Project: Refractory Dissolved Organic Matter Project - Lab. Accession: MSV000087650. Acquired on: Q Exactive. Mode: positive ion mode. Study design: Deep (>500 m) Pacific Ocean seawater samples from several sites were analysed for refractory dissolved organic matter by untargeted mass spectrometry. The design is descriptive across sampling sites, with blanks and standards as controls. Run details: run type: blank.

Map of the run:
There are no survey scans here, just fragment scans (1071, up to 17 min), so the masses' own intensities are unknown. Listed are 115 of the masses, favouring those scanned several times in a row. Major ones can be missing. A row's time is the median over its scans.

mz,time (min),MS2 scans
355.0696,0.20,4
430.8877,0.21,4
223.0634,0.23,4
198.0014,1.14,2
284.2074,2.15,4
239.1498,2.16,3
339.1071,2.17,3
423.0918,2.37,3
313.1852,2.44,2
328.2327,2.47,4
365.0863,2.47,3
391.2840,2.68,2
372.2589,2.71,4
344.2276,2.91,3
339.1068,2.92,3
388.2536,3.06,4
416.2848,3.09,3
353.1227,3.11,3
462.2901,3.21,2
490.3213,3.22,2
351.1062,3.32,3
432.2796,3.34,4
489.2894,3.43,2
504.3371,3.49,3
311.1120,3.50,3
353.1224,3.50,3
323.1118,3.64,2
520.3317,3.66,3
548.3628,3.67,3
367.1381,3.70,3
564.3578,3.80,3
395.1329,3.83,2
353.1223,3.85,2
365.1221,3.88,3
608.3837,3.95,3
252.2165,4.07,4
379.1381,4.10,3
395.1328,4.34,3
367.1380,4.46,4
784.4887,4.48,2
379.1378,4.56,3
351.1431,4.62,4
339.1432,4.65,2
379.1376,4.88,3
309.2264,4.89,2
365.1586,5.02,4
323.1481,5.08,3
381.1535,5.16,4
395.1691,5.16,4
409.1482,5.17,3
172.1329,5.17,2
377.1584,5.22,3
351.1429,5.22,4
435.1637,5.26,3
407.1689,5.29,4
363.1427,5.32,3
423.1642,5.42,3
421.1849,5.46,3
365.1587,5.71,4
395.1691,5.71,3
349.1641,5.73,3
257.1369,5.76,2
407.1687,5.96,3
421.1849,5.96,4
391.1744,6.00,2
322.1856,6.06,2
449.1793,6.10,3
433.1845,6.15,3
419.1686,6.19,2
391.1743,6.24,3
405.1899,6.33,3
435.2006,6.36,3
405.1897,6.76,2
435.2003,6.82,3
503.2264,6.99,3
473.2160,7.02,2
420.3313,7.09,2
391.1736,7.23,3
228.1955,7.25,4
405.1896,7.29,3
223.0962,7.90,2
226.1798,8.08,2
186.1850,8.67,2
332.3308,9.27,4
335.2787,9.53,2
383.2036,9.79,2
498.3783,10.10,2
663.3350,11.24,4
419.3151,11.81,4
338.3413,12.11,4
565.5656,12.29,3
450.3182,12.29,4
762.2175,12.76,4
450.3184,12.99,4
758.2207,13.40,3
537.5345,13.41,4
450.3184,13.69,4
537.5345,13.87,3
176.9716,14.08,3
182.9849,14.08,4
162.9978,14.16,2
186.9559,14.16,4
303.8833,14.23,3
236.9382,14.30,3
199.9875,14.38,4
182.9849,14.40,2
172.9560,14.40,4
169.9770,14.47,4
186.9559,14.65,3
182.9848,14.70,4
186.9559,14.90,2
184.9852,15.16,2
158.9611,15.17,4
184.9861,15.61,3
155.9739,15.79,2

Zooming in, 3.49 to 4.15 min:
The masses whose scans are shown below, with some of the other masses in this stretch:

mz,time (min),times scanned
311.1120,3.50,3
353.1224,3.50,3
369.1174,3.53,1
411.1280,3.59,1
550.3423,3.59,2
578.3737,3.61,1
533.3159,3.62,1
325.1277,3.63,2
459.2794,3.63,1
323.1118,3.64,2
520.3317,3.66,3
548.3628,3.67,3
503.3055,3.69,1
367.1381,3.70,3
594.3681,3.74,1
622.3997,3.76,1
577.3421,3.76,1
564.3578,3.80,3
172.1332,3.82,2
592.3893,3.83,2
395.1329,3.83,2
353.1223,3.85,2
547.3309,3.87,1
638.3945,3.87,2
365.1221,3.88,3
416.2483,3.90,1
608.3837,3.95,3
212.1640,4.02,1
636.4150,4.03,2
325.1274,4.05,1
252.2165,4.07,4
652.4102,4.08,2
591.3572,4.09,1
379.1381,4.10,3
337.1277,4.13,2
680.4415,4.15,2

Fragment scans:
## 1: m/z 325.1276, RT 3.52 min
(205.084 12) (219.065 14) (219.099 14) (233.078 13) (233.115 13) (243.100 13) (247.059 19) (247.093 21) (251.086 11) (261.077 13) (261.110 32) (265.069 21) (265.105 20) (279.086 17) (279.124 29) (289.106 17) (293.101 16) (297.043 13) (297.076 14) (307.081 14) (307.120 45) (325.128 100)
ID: Tentative composition C16H21O7+. The call may need more than this one scan.

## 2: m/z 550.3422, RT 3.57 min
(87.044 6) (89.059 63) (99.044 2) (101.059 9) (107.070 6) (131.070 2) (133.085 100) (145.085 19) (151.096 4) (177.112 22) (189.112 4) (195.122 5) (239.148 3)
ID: [M+NH4]+ of C23H48O13; a weak lead is OCCOCCOCCOCC(COCCOCCO)(COCCOCCO)COCCOCCO or something close to it. (p = 0.52).
Peaks: 195.122 C8H19O5+ | 189.112 C9H17O4+ | 177.112 C8H17O4+ | 145.085 C7H13O3+ | 133.085 C6H13O3+ | 107.070 C4H11O3+ | 101.059 C5H9O2+ | 89.059 C4H9O2+ | 87.044 C4H7O2+

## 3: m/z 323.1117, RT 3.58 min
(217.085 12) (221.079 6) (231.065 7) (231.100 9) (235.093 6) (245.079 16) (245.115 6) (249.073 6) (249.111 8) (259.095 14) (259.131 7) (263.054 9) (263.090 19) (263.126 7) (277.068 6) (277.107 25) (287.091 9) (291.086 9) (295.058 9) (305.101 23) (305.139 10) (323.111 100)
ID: Ion formula C16H19O7+; adduct and structure open. (p = 0.97).
Peaks: 323.111 C16H19O7+ (precursor) | 305.101 C16H17O6+ | 277.107 C15H17O5+ | 263.090 C14H15O5+ | 263.054 C13H11O6+ | 259.095 C15H15O4+ | 249.111 C14H17O4+ | 245.115 C15H17O3+ | 245.079 C14H13O4+ | 231.100 C14H15O3+ | 231.065 C13H11O4+ | 217.085 C13H13O3+

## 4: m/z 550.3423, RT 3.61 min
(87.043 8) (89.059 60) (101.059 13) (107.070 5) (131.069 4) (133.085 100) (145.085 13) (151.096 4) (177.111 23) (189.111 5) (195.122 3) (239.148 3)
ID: [M+NH4]+ of C23H48O13; a weak lead is OCCOCCOCCOCC(COCCOCCO)(COCCOCCO)COCCOCCO or something close to it. (p = 0.52).
Peaks: 189.111 C9H17O4+ | 177.111 C8H17O4+ | 145.085 C7H13O3+ | 133.085 C6H13O3+ | 131.069 C6H11O3+ | 107.070 C4H11O3+ | 101.059 C5H9O2+ | 89.059 C4H9O2+ | 87.043 C4H7O2+

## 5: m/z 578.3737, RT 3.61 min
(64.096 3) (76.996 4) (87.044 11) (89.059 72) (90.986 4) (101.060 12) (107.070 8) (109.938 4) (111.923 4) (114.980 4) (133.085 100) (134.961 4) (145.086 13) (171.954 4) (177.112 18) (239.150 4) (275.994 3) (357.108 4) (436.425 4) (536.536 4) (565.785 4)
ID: Ion C25H56NO13+, likely [M+NH4]+ of C25H52O13; structure open. (p = 0.94).
Peaks: 177.112 C8H17O4+ | 145.086 C7H13O3+ | 133.085 C6H13O3+ | 107.070 C4H11O3+ | 101.060 C5H9O2+ | 89.059 C4H9O2+ | 87.044 C4H7O2+
Possible structures for C25H52O13 [M+NH4]+ (probability): 19% COCCOCCOCCOCCOCCOCCOCCOCCOCCOCCOCCOCCO | 11% CC(O)COCCOCCOCCOCCOCCOCCOCCOCCOCCOCCOCCO | 70% something else

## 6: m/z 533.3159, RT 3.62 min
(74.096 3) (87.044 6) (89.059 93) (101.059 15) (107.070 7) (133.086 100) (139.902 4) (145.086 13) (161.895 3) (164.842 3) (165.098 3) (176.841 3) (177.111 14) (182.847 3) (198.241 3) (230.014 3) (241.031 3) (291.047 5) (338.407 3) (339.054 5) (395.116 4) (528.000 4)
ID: Comes out with scan 2, and together they fit one molecule, C23H48O13, as [M+NH4]+ there and [M+H]+ here. That would make the ion C23H49O13+.
Peaks: 177.111 C8H17O4+ | 145.086 C7H13O3+ | 133.086 C6H13O3+ | 107.070 C4H11O3+ | 101.059 C5H9O2+ | 89.059 C4H9O2+ | 87.044 C4H7O2+

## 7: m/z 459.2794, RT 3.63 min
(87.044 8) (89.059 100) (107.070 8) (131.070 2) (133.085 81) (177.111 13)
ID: Best structure, with high confidence: decaethylene glycol, OCCOCCOCCOCCOCCOCCOCCOCCOCCOCCO (C20H42O11, [M+H]+). (p = 0.92).
Peaks: 177.111 C8H17O4+ (piece *CCOCCOCCOCCO) | 133.085 C6H13O3+ (piece *CCOCCOCCO) | 107.070 C4H11O3+ (piece *OCCOCCO) | 89.059 C4H9O2+ (piece *CCOCCO) | 87.044 C4H7O2+
Possible structures for C20H42O11 [M+H]+ (probability): 92% decaethylene glycol, OCCOCCOCCOCCOCCOCCOCCOCCOCCOCCO | 8% something else

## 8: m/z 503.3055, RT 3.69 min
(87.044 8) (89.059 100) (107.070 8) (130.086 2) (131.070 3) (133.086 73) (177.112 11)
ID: [M+H]+ of undecaethylene glycol (C22H46O12); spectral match. OCCOCCOCCOCCOCCOCCOCCOCCOCCOCCOCCO A positional isomer or stereoisomer could give the same spectrum.
Peaks: 177.112 C8H17O4+ (piece *CCOCCOCCOCCO) | 133.086 C6H13O3+ (piece *CCOCCOCCO) | 131.070 C6H11O3+ | 107.070 C4H11O3+ (piece *OCCOCCO) | 89.059 C4H9O2+ (piece *CCOCCO) | 87.044 C4H7O2+

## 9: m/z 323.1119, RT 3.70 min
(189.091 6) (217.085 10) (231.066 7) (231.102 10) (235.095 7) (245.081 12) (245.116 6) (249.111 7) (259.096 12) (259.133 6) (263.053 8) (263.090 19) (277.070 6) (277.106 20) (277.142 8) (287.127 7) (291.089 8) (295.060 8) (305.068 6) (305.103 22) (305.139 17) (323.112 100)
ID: Ion formula C16H19O7+; adduct and structure open. A better scan would help confirm this. (p = 0.95).
Peaks: 323.112 C16H19O7+ (precursor) | 277.106 C15H17O5+ | 277.070 C14H13O6+ | 263.090 C14H15O5+ | 263.053 C13H11O6+ | 259.096 C15H15O4+ | 249.111 C14H17O4+ | 245.116 C15H17O3+ | 245.081 C14H13O4+ | 235.095 C13H15O4+ | 231.102 C14H15O3+ | 217.085 C13H13O3+ | 189.091 C12H13O2+

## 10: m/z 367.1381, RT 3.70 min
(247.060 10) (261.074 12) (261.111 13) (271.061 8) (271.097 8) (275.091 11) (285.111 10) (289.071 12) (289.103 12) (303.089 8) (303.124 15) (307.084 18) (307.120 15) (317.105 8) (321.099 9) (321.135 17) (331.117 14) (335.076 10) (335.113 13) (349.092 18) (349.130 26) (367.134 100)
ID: Losses from the precursor: 2 H2O to 331.117. No formula scored well. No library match.

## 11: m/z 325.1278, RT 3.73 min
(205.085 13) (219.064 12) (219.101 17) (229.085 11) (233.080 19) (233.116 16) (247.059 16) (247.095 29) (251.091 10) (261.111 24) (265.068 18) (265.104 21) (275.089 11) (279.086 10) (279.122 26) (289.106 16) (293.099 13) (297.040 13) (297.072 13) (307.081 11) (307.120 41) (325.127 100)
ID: Ion C16H21O7+, likely [M+H]+ of C16H20O7; structure open. (p = 0.85).
Peaks: 325.127 C16H21O7+ (precursor) | 289.106 C16H17O5+ | 279.122 C15H19O5+ | 279.086 C14H15O6+ | 261.111 C15H17O4+ | 251.091 C13H15O5+ | 247.095 C14H15O4+ | 247.059 C13H11O5+ | 233.116 C14H17O3+ | 233.080 C13H13O4+ | 229.085 C14H13O3+ | 219.101 C13H15O3+ | 219.064 C12H11O4+ | 205.085 C12H13O3+

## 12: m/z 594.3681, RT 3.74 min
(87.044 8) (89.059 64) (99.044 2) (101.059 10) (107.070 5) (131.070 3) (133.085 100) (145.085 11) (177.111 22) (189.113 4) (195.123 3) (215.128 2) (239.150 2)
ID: Ion C25H56NO14+, likely [M+NH4]+ of C25H52O14; structure open. (p = 0.97).
Peaks: 177.111 C8H17O4+ | 145.085 C7H13O3+ | 133.085 C6H13O3+ | 107.070 C4H11O3+ | 101.059 C5H9O2+ | 89.059 C4H9O2+ | 87.044 C4H7O2+
Possible structures for C25H52O14 [M+NH4]+ (probability): 7% OCCOCCOCCOCCOCCOCCOCC(O)COCCOCCOCCOCCOCCO (in silico) | 5% OCCOCCOCCOCCOCCOCCOCCOCCOCCOCCOCCOCC(O)CO (in silico) | 4% COC(O)COCCOCCOCCOCCOCCOCCOCCOCCOCCOCCOCCO | 3% OCCOCCOCCOCCOCCOCCOCCOCC(O)COCCOCCOCCOCCO (in silico) | 81% something else

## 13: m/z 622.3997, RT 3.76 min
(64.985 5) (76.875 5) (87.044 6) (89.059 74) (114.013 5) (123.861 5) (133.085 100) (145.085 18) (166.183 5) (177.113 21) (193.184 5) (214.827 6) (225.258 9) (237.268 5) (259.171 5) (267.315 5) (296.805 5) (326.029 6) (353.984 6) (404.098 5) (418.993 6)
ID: By mass alone: 133.085 C6H13O3+, 89.059 C4H9O2+, 87.044 C4H7O2+. Possible markers: 133.085 (polyethylene glycol unit), 89.059 (polyethylene glycol unit). No formula scored well. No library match.

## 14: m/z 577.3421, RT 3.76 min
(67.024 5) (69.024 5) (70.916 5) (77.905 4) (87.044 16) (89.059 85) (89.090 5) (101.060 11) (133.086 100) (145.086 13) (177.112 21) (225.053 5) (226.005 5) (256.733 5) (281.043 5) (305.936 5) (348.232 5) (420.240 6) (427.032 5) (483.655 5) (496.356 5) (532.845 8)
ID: Elutes with scan 12, and together they fit one molecule, C25H52O14, as [M+NH4]+ there and [M+H]+ here. That would make the ion C25H53O14+.
Peaks: 225.053 C14H9O3+ | 177.112 C8H17O4+ | 145.086 C7H13O3+ | 133.086 C6H13O3+ | 101.060 C5H9O2+ | 89.059 C4H9O2+ | 87.044 C4H7O2+

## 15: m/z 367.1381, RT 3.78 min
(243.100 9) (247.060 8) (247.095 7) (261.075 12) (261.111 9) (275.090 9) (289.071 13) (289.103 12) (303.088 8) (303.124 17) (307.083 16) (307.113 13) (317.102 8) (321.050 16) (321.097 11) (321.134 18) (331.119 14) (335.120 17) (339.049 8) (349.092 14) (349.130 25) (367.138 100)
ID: Tentative composition C18H23O8+.

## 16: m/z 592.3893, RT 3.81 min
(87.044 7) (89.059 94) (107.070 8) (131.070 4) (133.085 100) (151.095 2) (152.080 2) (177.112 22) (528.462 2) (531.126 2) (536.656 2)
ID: Ion C26H58NO13+, likely [M+NH4]+ of C26H54O13; structure open. (p = 0.75).
Peaks: 177.112 C8H17O4+ | 133.085 C6H13O3+ | 131.070 C6H11O3+ | 107.070 C4H11O3+ | 89.059 C4H9O2+ | 87.044 C4H7O2+
Possible structures for C26H54O13 [M+NH4]+ (probability): 43% CCOCCOCCOCCOCCOCCOCCOCCOCCOCCOCCOCCOCCO | 5% OCCOCCOCCOCCOCCOCCCCOCCOCCOCCOCCOCCOCCO | 52% something else

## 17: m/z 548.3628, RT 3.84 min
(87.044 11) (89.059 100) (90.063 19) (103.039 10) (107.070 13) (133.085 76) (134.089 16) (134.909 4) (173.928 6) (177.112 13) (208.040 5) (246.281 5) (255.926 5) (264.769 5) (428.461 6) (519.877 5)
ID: Tentative composition C24H54NO12+. The call may need more than this one scan. (p = 0.82).
Peaks: 177.112 C8H17O4+ | 133.085 C6H13O3+ | 107.070 C4H11O3+ | 103.039 C4H7O3+ | 89.059 C4H9O2+ | 87.044 C4H7O2+

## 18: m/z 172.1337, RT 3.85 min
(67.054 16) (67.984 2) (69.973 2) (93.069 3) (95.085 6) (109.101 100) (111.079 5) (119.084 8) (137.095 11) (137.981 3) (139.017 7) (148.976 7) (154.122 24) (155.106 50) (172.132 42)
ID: Ion formula C9H18NO2+; adduct and structure open. (p = 1.00).
Peaks: 172.132 C9H18NO2+ (precursor) | 155.106 C9H15O2+ | 154.122 C9H16NO+ | 137.095 C9H13O+ | 119.084 C9H11+ | 111.079 C7H11O+ | 109.101 C8H13+ | 95.085 C7H11+ | 67.054 C5H7+

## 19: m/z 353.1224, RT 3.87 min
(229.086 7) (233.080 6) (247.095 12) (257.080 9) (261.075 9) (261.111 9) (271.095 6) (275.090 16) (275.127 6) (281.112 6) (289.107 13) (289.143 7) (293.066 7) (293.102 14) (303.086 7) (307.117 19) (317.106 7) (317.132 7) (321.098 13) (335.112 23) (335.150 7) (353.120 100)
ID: Ion C17H21O8+, likely [M+H]+ of C17H20O8; structure open. (p = 0.84).
Peaks: 353.120 C17H21O8+ (precursor) | 335.112 C17H19O7+ | 307.117 C16H19O6+ | 303.086 C16H15O6+ | 293.102 C15H17O6+ | 275.127 C16H19O4+ | 275.090 C15H15O5+ | 271.095 C16H15O4+ | 261.111 C15H17O4+ | 261.075 C14H13O5+ | 257.080 C15H13O4+ | 247.095 C14H15O4+ | 233.080 C13H13O4+

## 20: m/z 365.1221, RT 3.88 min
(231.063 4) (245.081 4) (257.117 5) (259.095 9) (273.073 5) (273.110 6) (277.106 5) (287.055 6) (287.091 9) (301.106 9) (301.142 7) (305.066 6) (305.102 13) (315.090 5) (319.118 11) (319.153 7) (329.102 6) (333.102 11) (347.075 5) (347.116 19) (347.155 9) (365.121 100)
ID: Tentative composition C18H21O8+.

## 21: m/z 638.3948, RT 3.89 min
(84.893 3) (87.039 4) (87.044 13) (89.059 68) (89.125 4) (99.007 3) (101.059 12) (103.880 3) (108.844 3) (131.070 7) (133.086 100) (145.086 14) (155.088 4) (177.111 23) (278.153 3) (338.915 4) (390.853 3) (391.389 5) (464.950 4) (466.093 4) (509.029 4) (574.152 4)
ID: Ion C27H60NO15+, likely [M+NH4]+ of C27H56O15; structure open. (p = 0.92).
Peaks: 177.111 C8H17O4+ | 145.086 C7H13O3+ | 133.086 C6H13O3+ | 131.070 C6H11O3+ | 101.059 C5H9O2+ | 89.059 C4H9O2+ | 87.044 C4H7O2+
Possible structures for C27H56O15 [M+NH4]+ (probability): 11% OCCOCCOCCOCCOCCOCCOCCOCCOCCOCCOCCOCOCCOCCO | 10% OCCOCCOCCOCCOCCOCCOCC(O)COCCOCCOCCOCCOCCOCCO (in silico) | 79% something else

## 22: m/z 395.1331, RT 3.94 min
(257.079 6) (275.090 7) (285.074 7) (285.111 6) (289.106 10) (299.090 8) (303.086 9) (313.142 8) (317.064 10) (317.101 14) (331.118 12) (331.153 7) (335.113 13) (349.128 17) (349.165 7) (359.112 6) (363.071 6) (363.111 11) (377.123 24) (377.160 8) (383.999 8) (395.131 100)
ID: Ion C19H23O9+, likely [M+H]+ of C19H22O9; structure open.

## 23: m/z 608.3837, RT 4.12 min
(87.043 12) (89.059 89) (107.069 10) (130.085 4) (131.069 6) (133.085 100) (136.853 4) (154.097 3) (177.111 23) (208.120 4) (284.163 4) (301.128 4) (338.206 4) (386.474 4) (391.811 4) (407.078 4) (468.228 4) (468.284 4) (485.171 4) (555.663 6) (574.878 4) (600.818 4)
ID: Best structure, with high confidence: HO-PEG13-OH, OCCOCCOCCOCCOCCOCCOCCOCCOCCOCCOCCOCCOCCO (C26H54O14, [M+NH4]+). (p = 0.94). Likely class: Organooxygen compounds.
Peaks: 284.163 C18H22NO2+ | 177.111 C8H17O4+ (piece *CCOCCOCCOCCO) | 133.085 C6H13O3+ (piece *CCOCCOCCO) | 131.069 C6H11O3+ | 107.069 C4H11O3+ (piece *OCCOCCO) | 89.059 C4H9O2+ (piece *CCOCCO) | 87.043 C4H7O2+
Possible structures for C26H54O14 [M+NH4]+ (probability): 94% HO-PEG13-OH, OCCOCCOCCOCCOCCOCCOCCOCCOCCOCCOCCOCCOCCO | 6% something else

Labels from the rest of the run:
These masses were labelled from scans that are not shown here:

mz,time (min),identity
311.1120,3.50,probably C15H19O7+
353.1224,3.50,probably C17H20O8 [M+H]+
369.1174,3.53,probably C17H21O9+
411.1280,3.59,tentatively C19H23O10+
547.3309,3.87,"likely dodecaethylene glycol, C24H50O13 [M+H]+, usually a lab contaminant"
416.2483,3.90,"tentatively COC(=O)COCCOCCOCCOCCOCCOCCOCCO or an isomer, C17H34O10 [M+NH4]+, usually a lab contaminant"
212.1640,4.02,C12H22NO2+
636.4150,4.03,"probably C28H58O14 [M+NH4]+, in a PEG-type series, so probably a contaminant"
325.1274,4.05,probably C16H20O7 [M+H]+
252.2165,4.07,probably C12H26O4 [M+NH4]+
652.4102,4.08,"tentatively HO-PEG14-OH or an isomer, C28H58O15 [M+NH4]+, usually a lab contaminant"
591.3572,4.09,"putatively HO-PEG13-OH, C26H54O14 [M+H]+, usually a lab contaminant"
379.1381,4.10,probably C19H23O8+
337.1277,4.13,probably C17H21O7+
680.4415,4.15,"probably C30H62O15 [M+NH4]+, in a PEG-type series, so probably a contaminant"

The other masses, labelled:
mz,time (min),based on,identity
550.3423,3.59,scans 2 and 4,"tentatively OCCOCCOCCOCC(COCCOCCO)(COCCOCCO)COCCOCCO or an isomer, C23H48O13 [M+NH4]+, usually a lab contaminant"
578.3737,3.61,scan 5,"probably C25H52O13 [M+NH4]+, in a PEG-type series, so probably a contaminant"
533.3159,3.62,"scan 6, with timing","probably [M+H]+ of the molecule that gives 550.3423 (tentatively OCCOCCOCCOCC(COCCOCCO)(COCCOCCO)COCCOCCO or an isomer), usually a lab contaminant"
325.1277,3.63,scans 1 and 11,probably C16H20O7 [M+H]+
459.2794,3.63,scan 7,"decaethylene glycol, C20H42O11 [M+H]+, usually a lab contaminant"
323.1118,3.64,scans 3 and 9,C16H19O7+
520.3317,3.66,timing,"probably [M+NH4]+ of the molecule that gives 503.3055 (putatively undecaethylene glycol), usually a lab contaminant"
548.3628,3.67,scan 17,"tentatively C24H54NO12+, in a PEG-type series, so probably a contaminant"
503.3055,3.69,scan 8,"putatively undecaethylene glycol, C22H46O12 [M+H]+, usually a lab contaminant"
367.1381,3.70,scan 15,tentatively C18H23O8+
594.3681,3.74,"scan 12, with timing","probably [M+NH4]+ of the molecule that gives 577.3421 (C25H52O14), in a PEG-type series, so probably a contaminant"
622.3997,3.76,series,"likely an ethoxylated polymer, in a series with steps of C2H4O"
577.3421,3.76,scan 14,"probably C25H52O14 [M+H]+, in a PEG-type series, so probably a contaminant"
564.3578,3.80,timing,"probably [M+NH4]+ of the molecule that gives 547.3309 (likely dodecaethylene glycol), usually a lab contaminant"
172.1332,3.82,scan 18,C9H18NO2+
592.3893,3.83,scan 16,"probably C26H54O13 [M+NH4]+, in a PEG-type series, so probably a contaminant"
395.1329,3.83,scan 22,probably C19H22O9 [M+H]+
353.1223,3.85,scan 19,probably C17H20O8 [M+H]+
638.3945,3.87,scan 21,"probably C27H56O15 [M+NH4]+, in a PEG-type series, so probably a contaminant"
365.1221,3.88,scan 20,tentatively C18H21O8+
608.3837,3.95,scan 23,"HO-PEG13-OH, C26H54O14 [M+NH4]+, usually a lab contaminant"

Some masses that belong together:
- At 3.59 min, 2 masses probably come from one molecule, tentatively OCCOCCOCCOCC(COCCOCCO)(COCCOCCO)COCCOCCO or an isomer (C23H48O13), usually a lab contaminant: 550.3423 [M+NH4]+ and 533.3159 [M+H]+.
- At 3.69 min, 2 masses probably come from one molecule, putatively undecaethylene glycol (C22H46O12), usually a lab contaminant: 503.3055 [M+H]+ and 520.3317 [M+NH4]+.
- At 3.76 min, 2 masses probably come from one molecule, C25H52O14, in a PEG-type series, so probably a contaminant: 577.3421 [M+H]+ and 594.3681 [M+NH4]+.
- At 3.87 min, 2 masses probably come from one molecule, likely dodecaethylene glycol (C24H50O13), usually a lab contaminant: 547.3309 [M+H]+ and 564.3578 [M+NH4]+.